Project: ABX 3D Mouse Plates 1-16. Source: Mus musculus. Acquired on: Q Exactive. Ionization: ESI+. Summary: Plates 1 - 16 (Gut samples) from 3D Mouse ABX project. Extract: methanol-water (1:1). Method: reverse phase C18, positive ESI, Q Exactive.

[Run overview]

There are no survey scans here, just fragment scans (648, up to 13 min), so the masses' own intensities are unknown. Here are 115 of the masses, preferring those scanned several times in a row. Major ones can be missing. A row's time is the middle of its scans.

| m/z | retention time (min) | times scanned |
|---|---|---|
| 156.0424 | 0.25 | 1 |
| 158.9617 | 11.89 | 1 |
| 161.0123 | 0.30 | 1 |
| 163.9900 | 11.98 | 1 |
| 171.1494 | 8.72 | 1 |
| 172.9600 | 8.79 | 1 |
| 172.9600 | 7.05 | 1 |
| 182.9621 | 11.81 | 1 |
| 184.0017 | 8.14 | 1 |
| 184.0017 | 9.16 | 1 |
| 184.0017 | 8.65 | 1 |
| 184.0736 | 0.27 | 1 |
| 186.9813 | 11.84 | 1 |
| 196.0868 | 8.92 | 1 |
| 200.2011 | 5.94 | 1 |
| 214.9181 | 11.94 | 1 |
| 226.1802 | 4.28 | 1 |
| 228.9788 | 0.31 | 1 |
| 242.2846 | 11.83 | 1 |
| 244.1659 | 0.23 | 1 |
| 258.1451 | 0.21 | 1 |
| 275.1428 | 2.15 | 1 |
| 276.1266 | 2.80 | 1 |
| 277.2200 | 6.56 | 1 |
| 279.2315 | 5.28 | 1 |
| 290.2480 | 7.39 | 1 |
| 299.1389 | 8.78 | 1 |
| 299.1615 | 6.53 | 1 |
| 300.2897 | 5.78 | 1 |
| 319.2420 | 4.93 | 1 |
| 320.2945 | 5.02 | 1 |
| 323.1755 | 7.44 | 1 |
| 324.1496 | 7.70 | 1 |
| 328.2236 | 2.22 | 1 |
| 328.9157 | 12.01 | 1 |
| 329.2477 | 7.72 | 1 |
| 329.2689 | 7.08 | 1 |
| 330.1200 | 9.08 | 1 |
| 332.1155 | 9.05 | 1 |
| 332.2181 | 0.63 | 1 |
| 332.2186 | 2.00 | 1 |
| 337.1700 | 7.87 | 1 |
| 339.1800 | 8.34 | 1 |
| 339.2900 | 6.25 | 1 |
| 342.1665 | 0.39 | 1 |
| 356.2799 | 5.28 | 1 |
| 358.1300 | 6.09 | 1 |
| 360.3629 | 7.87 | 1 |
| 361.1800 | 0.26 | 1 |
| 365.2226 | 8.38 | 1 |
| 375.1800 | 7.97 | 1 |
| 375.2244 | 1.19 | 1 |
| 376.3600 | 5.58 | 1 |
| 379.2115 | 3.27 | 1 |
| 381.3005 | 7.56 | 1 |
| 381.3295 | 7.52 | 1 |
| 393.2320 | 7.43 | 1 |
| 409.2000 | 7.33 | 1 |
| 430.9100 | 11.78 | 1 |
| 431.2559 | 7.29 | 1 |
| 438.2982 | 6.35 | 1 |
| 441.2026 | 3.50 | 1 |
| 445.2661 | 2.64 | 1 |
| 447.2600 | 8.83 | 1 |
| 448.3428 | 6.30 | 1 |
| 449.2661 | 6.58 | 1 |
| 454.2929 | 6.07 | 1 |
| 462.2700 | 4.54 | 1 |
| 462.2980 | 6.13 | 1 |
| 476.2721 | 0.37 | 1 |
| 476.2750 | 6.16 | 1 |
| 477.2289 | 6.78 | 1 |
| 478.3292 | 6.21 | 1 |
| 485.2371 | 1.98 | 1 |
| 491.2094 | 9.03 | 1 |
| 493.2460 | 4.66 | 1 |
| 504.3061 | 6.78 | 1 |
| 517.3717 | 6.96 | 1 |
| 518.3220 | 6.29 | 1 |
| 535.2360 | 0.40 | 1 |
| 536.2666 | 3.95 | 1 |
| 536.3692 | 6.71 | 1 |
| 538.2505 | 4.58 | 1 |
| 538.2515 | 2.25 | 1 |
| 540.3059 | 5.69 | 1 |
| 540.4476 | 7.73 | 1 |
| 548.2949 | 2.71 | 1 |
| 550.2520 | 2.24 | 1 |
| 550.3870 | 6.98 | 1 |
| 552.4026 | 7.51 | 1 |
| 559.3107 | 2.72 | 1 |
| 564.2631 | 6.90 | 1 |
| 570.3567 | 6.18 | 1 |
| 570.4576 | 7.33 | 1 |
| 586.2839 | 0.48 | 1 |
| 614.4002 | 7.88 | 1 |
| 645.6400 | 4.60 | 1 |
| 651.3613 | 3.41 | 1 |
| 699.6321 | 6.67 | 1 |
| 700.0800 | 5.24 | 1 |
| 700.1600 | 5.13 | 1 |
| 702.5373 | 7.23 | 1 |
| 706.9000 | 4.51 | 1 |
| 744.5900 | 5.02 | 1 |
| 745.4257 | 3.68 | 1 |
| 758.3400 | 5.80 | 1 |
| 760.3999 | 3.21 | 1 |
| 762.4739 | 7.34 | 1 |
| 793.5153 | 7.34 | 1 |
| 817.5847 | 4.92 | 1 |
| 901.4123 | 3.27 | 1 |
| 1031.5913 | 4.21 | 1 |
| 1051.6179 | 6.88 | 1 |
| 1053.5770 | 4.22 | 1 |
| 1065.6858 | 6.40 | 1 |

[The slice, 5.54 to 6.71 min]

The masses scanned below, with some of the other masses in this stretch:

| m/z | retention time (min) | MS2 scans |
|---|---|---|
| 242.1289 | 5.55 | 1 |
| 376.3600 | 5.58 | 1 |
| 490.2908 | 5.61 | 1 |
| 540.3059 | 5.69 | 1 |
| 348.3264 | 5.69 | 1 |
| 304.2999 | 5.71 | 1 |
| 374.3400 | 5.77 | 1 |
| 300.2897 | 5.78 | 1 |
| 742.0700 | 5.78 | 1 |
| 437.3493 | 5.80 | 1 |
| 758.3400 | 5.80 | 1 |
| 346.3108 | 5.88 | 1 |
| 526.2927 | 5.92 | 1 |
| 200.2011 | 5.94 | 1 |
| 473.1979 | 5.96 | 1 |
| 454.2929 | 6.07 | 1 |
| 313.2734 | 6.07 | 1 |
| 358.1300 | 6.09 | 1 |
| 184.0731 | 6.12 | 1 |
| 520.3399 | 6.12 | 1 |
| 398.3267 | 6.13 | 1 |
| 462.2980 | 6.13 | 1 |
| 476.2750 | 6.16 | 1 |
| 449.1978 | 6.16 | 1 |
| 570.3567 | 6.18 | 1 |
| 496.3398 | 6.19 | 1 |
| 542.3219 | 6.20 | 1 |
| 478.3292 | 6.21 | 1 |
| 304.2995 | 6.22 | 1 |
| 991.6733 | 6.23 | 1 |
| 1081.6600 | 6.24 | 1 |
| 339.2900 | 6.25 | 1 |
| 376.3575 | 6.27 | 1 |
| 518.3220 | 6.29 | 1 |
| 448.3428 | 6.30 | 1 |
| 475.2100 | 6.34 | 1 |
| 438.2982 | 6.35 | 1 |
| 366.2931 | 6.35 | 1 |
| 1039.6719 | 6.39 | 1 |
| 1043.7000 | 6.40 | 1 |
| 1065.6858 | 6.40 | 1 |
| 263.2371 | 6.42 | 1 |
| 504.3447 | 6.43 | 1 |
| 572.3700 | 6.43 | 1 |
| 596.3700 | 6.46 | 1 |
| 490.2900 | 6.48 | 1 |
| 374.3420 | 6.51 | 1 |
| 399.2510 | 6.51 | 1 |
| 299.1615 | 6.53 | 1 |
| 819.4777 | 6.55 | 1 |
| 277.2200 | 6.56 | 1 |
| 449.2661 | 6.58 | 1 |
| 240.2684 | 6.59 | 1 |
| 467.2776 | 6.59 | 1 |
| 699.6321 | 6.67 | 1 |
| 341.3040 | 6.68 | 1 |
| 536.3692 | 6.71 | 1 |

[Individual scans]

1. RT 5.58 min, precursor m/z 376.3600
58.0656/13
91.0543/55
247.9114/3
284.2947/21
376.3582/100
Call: C25H46NO+; most likely C25H46NO as [M]+. No structure assigned.
Peaks:
- 58.0656 C3H8N+
- 91.0543 C7H7+
- 284.2947 C18H38NO+ loss of C7H8
- 376.3582 C25H46NO+ (precursor)
Chance of each structure for C25H46NO [M]+:
- C[N+](C)(CCCCCCCCCCCCCCCCO)Cc1ccccc1 (in silico) 18%
- other 82%

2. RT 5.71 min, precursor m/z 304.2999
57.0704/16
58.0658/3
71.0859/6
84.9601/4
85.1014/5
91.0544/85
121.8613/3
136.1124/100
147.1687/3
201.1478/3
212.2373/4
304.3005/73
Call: The ion is C21H38N+. Class: Benzene and substituted derivatives.
Peaks:
- 57.0704 C4H9+
- 71.0859 C5H11+
- 85.1014 C6H13+
- 91.0544 C7H7+
- 136.1124 C9H14N+
- 304.3005 C21H38N+ (precursor)

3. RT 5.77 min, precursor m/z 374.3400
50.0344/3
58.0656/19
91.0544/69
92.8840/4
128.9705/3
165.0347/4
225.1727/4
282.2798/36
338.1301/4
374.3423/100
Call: C25H44NO+; most likely C25H44NO as [M]+. No structure assigned. Class: Benzene and substituted derivatives.
Peaks:
- 58.0656 C3H8N+
- 91.0544 C7H7+
- 282.2798 C18H36NO+ loss of C7H8
- 374.3423 C25H44NO+ (precursor)
Chance of each structure for C25H44NO [M]+:
- benzyl-hexadecanoyl-dimethylazanium, CCCCCCCCCCCCCCCC(=O)[N+](C)(C)Cc1ccccc1 16%
- CC(=O)CCCCCCCCCCCCCC[N+](C)(C)Cc1ccccc1 (in silico) 14%
- other 70%

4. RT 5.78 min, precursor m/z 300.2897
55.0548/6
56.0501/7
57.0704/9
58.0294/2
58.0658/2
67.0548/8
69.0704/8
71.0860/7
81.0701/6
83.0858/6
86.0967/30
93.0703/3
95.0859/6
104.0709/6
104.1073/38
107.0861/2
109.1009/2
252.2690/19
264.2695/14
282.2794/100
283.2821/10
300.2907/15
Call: C18H38NO2+; most likely C18H37NO2 as [M+H]+. No structure assigned.
Peaks:
- 55.0548 C4H7+
- 56.0501 C3H6N+
- 57.0704 C4H9+
- 67.0548 C5H7+
- 69.0704 C5H9+
- 71.0860 C5H11+
- 81.0701 C6H9+
- 83.0858 C6H11+
- 86.0967 C5H12N+
- 95.0859 C7H11+
- 104.0709 C4H10NO2+
- 104.1073 C5H14NO+
- 252.2690 C17H34N+ loss of CH4O2
- 264.2695 C18H34N+ loss of 2 H2O
- 282.2794 C18H36NO+ loss of H2O
- 300.2907 C18H38NO2+ (precursor)

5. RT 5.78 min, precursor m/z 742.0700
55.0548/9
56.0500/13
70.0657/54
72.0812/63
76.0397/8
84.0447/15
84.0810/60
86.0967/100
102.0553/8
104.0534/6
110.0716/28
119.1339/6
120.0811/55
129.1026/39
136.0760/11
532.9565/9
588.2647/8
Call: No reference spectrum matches. Formula: undetermined. Small ions: 136.0760 C8H10NO+, 129.1026 C6H13N2O+, 120.0811 C8H10N+, 110.0716 C5H8N3+, 102.0553 C4H8NO2+, 86.0967 C5H12N+, 84.0810 C5H10N+, 84.0447 C4H6NO+, 76.0397 C2H6NO2+, 72.0812 C4H10N+, 70.0657 C4H8N+, 56.0500 C3H6N+, 55.0548 C4H7+. Possible markers: 120.0811 (phenylalanine immonium), 110.0716 (histidine immonium), 86.0967 (leucine or isoleucine immonium).

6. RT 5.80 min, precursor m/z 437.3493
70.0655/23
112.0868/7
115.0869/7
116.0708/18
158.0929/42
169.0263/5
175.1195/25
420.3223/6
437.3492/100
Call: C24H44N4O3, [M+H]+: FA 18:2 amide of arginine or an isomer (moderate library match).
Peaks:
- 70.0655 C4H8N+
- 112.0868 C5H10N3+
- 115.0869 C5H11N2O+
- 116.0708 C5H10NO2+
- 158.0929 C6H12N3O2+
- 175.1195 C6H15N4O2+
- 420.3223 C24H42N3O3+ loss of NH3
- 437.3492 C24H45N4O3+ (precursor)

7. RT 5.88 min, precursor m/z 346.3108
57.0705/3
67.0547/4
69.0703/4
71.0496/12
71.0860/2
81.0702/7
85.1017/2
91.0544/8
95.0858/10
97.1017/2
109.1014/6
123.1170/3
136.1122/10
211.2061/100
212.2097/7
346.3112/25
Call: C23H40NO+; most likely C23H40NO as [M]+. No structure assigned. Class: Benzene and substituted derivatives.
Peaks:
- 71.0496 C4H7O+
- 81.0702 C6H9+
- 91.0544 C7H7+
- 95.0858 C7H11+
- 109.1014 C8H13+
- 136.1122 C9H14N+
- 211.2061 C14H27O+
- 346.3112 C23H40NO+ (precursor)
Chance of each structure for C23H40NO [M]+:
- CCCCCCCCCCC(=O)CCC[N+](C)(C)Cc1ccccc1 (in silico) 17%
- other 83%

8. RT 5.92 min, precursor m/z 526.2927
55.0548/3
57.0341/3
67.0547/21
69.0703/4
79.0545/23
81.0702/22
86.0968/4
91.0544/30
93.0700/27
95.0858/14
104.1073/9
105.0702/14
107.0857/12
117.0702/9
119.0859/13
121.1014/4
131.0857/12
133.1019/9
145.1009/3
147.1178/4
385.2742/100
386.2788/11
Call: Lipid: LPE 22:6 (C27H44NO7P, [M+H]+).
Peaks:
- 67.0547 C5H7+
- 69.0703 C5H9+
- 79.0545 C6H7+
- 81.0702 C6H9+
- 91.0544 C7H7+
- 93.0700 C7H9+
- 95.0858 C7H11+
- 105.0702 C8H9+
- 107.0857 C8H11+
- 117.0702 C9H9+
- 119.0859 C9H11+
- 131.0857 C10H11+
- 133.1019 C10H13+
- 385.2742 C25H37O3+

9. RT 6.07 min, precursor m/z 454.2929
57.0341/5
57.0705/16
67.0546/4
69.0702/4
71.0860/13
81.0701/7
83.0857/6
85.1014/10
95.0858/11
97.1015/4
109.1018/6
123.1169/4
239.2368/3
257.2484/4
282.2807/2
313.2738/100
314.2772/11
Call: Lipid: LPE 16:0 (C21H44NO7P, [M+H]+). The spectrum gives chain length, not branching or attachment site.
Peaks:
- 57.0341 C3H5O+
- 57.0705 C4H9+
- 69.0702 C5H9+
- 71.0860 C5H11+
- 81.0701 C6H9+
- 83.0857 C6H11+
- 85.1014 C6H13+
- 95.0858 C7H11+
- 97.1015 C7H13+
- 109.1018 C8H13+
- 123.1169 C9H15+
- 313.2738 C19H37O3+

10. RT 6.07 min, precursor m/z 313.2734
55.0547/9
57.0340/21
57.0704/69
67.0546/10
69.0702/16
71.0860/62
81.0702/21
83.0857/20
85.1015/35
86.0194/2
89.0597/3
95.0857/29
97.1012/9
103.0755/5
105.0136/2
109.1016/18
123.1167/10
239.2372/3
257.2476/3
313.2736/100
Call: The ion is C19H37O3+. Class: Glycerolipids. Possibly formed in the source.
Peaks:
- 55.0547 C4H7+
- 57.0340 C3H5O+
- 57.0704 C4H9+
- 67.0546 C5H7+
- 69.0702 C5H9+
- 71.0860 C5H11+
- 81.0702 C6H9+
- 83.0857 C6H11+
- 85.1015 C6H13+
- 95.0857 C7H11+
- 97.1012 C7H13+
- 103.0755 C5H11O2+
- 109.1016 C8H13+
- 123.1167 C9H15+
- 239.2372 C16H31O+ loss of C3H6O2
- 257.2476 C16H33O2+ loss of C3H4O
- 313.2736 C19H37O3+ (precursor)

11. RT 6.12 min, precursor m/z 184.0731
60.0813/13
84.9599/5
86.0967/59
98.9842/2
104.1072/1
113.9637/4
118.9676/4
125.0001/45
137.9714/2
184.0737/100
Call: The ion is C5H15NO4P+. Possibly formed in the source.
Peaks:
- 60.0813 C3H10N+
- 86.0967 C5H12N+ loss of H3PO4
- 125.0001 C2H6O4P+ loss of C3H9N
- 184.0737 C5H15NO4P+ (precursor)

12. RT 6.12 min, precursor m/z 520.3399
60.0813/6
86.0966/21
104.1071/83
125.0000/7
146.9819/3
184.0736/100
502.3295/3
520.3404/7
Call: C26H51NO7P+; most likely C26H50NO7P as [M+H]+. No structure assigned. Class: Glycerophospholipids.
Peaks:
- 60.0813 C3H10N+
- 86.0966 C5H12N+
- 104.1071 C5H14NO+
- 125.0000 C2H6O4P+
- 184.0736 C5H15NO4P+
- 520.3404 C26H51NO7P+ (precursor)

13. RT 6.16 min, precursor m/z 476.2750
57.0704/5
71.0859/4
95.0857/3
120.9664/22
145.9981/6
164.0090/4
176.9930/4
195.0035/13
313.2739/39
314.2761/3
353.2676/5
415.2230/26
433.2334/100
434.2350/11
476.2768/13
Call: LPE 16:0, C21H44NO7P, [M+Na]+ (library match). The spectrum gives chain length, not branching or attachment site.
Peaks:
- 95.0857 C7H11+
- 145.9981 C2H6NNaO3P+
- 164.0090 C2H8NNaO4P+
- 176.9930 C3H7NaO5P+
- 195.0035 C3H9NaO6P+
- 313.2739 C19H37O3+
- 353.2676 C19H38NaO4+
- 415.2230 C19H37NaO6P+ loss of C2H7NO
- 433.2334 C19H39NaO7P+ loss of C2H5N
- 476.2768 C21H44NNaO7P+ (precursor)

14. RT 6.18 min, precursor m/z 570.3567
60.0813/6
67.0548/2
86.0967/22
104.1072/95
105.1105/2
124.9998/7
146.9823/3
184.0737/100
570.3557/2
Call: C30H53NO7P+; most likely C30H52NO7P as [M+H]+. No structure assigned.
Peaks:
- 60.0813 C3H10N+
- 86.0967 C5H12N+
- 104.1072 C5H14NO+
- 124.9998 C2H6O4P+
- 184.0737 C5H15NO4P+
- 570.3557 C30H53NO7P+ (precursor)

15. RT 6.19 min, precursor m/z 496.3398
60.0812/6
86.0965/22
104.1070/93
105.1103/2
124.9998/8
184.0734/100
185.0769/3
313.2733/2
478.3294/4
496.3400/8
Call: Lipid: LPC 16:0 (C24H50NO7P, [M+H]+). Branching and the place of the chain on the backbone are not determined.
Peaks:
- 60.0812 C3H10N+
- 86.0965 C5H12N+
- 104.1070 C5H14NO+
- 124.9998 C2H6O4P+
- 184.0734 C5H15NO4P+
- 478.3294 C24H49NO6P+ loss of H2O
- 496.3400 C24H51NO7P+ (precursor)

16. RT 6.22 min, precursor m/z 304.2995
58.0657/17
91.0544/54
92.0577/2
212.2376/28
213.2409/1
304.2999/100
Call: [M]+ of C21H38N: Benzododecinium, CCCCCCCCCCCC[N+](C)(C)Cc1ccccc1, or an isomer much like it.
Peaks:
- 58.0657 C3H8N+
- 91.0544 C7H7+
- 212.2376 C14H30N+ loss of C7H8
- 304.2999 C21H38N+ (precursor)

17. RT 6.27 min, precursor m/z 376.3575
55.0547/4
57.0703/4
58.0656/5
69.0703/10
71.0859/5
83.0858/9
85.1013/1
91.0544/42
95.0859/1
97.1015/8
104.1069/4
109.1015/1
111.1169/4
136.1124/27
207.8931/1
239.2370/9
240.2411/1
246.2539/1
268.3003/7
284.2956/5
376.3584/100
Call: C25H46NO+; most likely C25H46NO as [M]+. No structure assigned. Class: Benzene and substituted derivatives.
Peaks:
- 55.0547 C4H7+
- 57.0703 C4H9+
- 58.0656 C3H8N+
- 69.0703 C5H9+
- 71.0859 C5H11+
- 83.0858 C6H11+
- 91.0544 C7H7+
- 97.1015 C7H13+
- 104.1069 C5H14NO+
- 111.1169 C8H15+
- 136.1124 C9H14N+
- 239.2370 C16H31O+
- 268.3003 C18H38N+
- 284.2956 C18H38NO+ loss of C7H8
- 376.3584 C25H46NO+ (precursor)
Chance of each structure for C25H46NO [M]+:
- CCCCCCCCCCCCCCCC(O)[N+](C)(C)Cc1ccccc1 (in silico) 12%
- benzyl-(2-hydroxyhexadecyl)-dimethylazanium, CCCCCCCCCCCCCCC(O)C[N+](C)(C)Cc1ccccc1 3%
- other 85%

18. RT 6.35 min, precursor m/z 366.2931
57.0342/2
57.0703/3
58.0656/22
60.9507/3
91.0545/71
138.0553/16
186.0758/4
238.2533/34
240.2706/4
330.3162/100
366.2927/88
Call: C23H41ClN+; most likely C23H40ClN as [M+H]+. No structure assigned. Class: Benzene and substituted derivatives.
Peaks:
- 58.0656 C3H8N+
- 91.0545 C7H7+
- 238.2533 C16H32N+
- 330.3162 C23H40N+ loss of HCl
- 366.2927 C23H41ClN+ (precursor)

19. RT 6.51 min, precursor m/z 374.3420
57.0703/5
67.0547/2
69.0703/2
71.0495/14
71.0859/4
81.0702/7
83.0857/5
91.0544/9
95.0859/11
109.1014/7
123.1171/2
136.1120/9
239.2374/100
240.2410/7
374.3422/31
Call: C25H44NO+; most likely C25H44NO as [M]+. No structure assigned. Class: Benzene and substituted derivatives.
Peaks:
- 57.0703 C4H9+
- 71.0495 C4H7O+
- 71.0859 C5H11+
- 81.0702 C6H9+
- 83.0857 C6H11+
- 91.0544 C7H7+
- 95.0859 C7H11+
- 109.1014 C8H13+
- 136.1120 C9H14N+
- 239.2374 C16H31O+
- 374.3422 C25H44NO+ (precursor)
Chance of each structure for C25H44NO [M]+:
- CCCCCCCCCCCC(=O)CCCC[N+](C)(C)Cc1ccccc1 (in silico) 15%
- CCCCCCCCCCCCC(=O)CCC[N+](C)(C)Cc1ccccc1 (in silico) 6%
- other 79%

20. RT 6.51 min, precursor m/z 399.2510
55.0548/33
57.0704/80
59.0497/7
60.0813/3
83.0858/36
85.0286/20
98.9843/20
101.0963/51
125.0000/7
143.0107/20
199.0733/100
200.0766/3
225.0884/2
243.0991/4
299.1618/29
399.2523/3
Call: C18H39O7P, seen as [M+H]+; assigned to Tri(butoxyethyl)phosphate, CCCCOCCOP(=O)(OCCOCCCC)OCCOCCCC.
Peaks:
- 55.0548 C4H7+
- 57.0704 C4H9+ from *CCCC
- 59.0497 C3H7O+
- 83.0858 C6H11+
- 85.0286 C4H5O2+
- 98.9843 H4O4P+
- 101.0963 C6H13O+ from *CCOCCCC
- 125.0000 C2H6O4P+
- 143.0107 C2H8O5P+
- 199.0733 C6H16O5P+
- 299.1618 C12H28O6P+ from *OP(=O)(OCCOCCCC)OCCOCCCC
- 399.2523 C18H40O7P+ (precursor)
Chance of each structure for C18H39O7P [M+H]+:
- Tri(butoxyethyl)phosphate, CCCCOCCOP(=O)(OCCOCCCC)OCCOCCCC 97%
- other 3%

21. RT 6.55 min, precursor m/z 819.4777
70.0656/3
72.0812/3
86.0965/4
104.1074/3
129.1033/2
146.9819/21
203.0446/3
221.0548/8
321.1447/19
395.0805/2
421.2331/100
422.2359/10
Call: Comes out with scan 20, and the two masses fit one molecule, C18H39O7P, as [M+H]+ there and [2M+Na]+ here. So this ion is probably C36H78NaO14P2+.
Peaks:
- 221.0548 C6H15NaO5P+
- 321.1447 C12H27NaO6P+
- 421.2331 C18H39NaO7P+

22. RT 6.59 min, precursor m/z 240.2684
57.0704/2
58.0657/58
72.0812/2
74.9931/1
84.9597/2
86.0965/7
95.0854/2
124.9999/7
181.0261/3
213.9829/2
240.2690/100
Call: The ion is C16H34N+.
Peaks:
- 58.0657 C3H8N+
- 86.0965 C5H12N+
- 240.2690 C16H34N+ (precursor)
Chance of each structure for C16H34N [M]+:
- dimethyl-prop-2-enyl-undecylazanium, C=CC[N+](C)(C)CCCCCCCCCCC 32%
- other 68%

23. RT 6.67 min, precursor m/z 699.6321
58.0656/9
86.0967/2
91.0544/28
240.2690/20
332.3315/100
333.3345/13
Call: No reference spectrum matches. Formula: undetermined. Small ions: 91.0544 C7H7+, 58.0656 C3H8N+. Possible markers: 91.0544 (benzyl or tropylium).

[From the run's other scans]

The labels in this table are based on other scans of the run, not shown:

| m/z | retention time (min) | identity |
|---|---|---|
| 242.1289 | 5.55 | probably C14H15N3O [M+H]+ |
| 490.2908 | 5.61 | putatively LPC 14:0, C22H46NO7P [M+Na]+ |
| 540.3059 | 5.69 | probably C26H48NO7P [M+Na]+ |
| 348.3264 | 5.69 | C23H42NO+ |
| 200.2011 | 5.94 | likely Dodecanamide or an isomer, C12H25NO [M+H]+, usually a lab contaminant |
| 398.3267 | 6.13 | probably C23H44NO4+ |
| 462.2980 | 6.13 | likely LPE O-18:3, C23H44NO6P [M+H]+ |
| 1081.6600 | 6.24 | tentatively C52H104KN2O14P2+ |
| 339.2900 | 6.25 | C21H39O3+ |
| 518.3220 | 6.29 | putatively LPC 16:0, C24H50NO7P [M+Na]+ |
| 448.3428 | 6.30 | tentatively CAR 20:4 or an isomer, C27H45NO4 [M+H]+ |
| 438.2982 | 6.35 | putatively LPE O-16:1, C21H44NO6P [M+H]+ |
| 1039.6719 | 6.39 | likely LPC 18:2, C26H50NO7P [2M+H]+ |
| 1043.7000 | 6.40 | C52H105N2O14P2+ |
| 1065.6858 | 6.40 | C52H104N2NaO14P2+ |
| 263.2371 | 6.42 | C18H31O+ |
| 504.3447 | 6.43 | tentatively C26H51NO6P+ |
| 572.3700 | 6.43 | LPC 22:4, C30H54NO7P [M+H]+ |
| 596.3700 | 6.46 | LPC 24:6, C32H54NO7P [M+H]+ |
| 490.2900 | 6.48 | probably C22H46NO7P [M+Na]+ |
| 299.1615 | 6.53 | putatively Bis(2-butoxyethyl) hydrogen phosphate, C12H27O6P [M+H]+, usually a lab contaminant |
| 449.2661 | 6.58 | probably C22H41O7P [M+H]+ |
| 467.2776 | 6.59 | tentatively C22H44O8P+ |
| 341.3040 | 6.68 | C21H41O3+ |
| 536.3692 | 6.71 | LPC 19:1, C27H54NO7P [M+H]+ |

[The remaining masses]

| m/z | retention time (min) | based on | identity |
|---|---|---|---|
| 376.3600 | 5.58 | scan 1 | probably C25H46NO [M]+ |
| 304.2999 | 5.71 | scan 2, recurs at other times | C21H38N+ (perhaps background, or a peak's tail) |
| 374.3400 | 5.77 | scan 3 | probably C25H44NO [M]+ |
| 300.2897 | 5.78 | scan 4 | probably C18H37NO2 [M+H]+ |
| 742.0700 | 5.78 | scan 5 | no label |
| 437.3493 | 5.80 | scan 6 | tentatively FA 18:2 amide of arginine or an isomer, C24H44N4O3 [M+H]+ |
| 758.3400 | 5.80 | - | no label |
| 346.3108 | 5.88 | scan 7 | probably C23H40NO [M]+ |
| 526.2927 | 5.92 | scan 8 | LPE 22:6, C27H44NO7P [M+H]+ |
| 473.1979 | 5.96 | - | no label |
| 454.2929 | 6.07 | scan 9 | LPE 16:0, C21H44NO7P [M+H]+ |
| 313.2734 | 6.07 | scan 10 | C19H37O3+ |
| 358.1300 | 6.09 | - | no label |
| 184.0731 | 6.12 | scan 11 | C5H15NO4P+ |
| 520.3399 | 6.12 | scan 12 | probably C26H50NO7P [M+H]+ |
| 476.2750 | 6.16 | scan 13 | putatively LPE 16:0, C21H44NO7P [M+Na]+ |
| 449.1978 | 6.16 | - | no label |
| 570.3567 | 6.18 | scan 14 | probably C30H52NO7P [M+H]+ |
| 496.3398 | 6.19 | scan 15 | LPC 16:0, C24H50NO7P [M+H]+ |
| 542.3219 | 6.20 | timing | probably [M+Na]+ of the molecule that gives 520.3399 (C26H50NO7P) |
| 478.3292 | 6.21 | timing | probably [M+H-H2O]+ of the molecule that gives 496.3398 (LPC 16:0) |
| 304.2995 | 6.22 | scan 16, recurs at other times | Benzododecinium or an isomer, C21H38N [M]+, usually a lab contaminant (perhaps background, or a peak's tail) |
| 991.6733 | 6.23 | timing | probably [2M+H]+ of the molecule that gives 496.3398 (LPC 16:0) |
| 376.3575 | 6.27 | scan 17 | probably C25H46NO [M]+ |
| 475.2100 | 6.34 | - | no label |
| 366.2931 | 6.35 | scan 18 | probably C23H40ClN [M+H]+ |
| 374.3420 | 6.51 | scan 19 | probably C25H44NO [M]+ |
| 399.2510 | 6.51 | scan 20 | Tri(butoxyethyl)phosphate, C18H39O7P [M+H]+, usually a lab contaminant |
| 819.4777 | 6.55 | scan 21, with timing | probably [2M+Na]+ of the molecule that gives 399.2510 (Tri(butoxyethyl)phosphate), usually a lab contaminant |
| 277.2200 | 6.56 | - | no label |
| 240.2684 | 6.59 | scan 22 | C16H34N+ |
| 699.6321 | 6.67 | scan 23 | no label |

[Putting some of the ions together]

- At 6.12 min, 2 masses probably come from one molecule, C26H50NO7P: 520.3399 [M+H]+ and 542.3219 [M+Na]+.
- At 6.19 min, 3 masses probably come from one molecule, LPC 16:0 (C24H50NO7P): 496.3398 [M+H]+, 478.3292 [M+H-H2O]+ and 991.6733 [2M+H]+.
- At 6.51 min, 2 masses probably come from one molecule, Tri(butoxyethyl)phosphate (C18H39O7P), usually a lab contaminant: 399.2510 [M+H]+ and 819.4777 [2M+Na]+.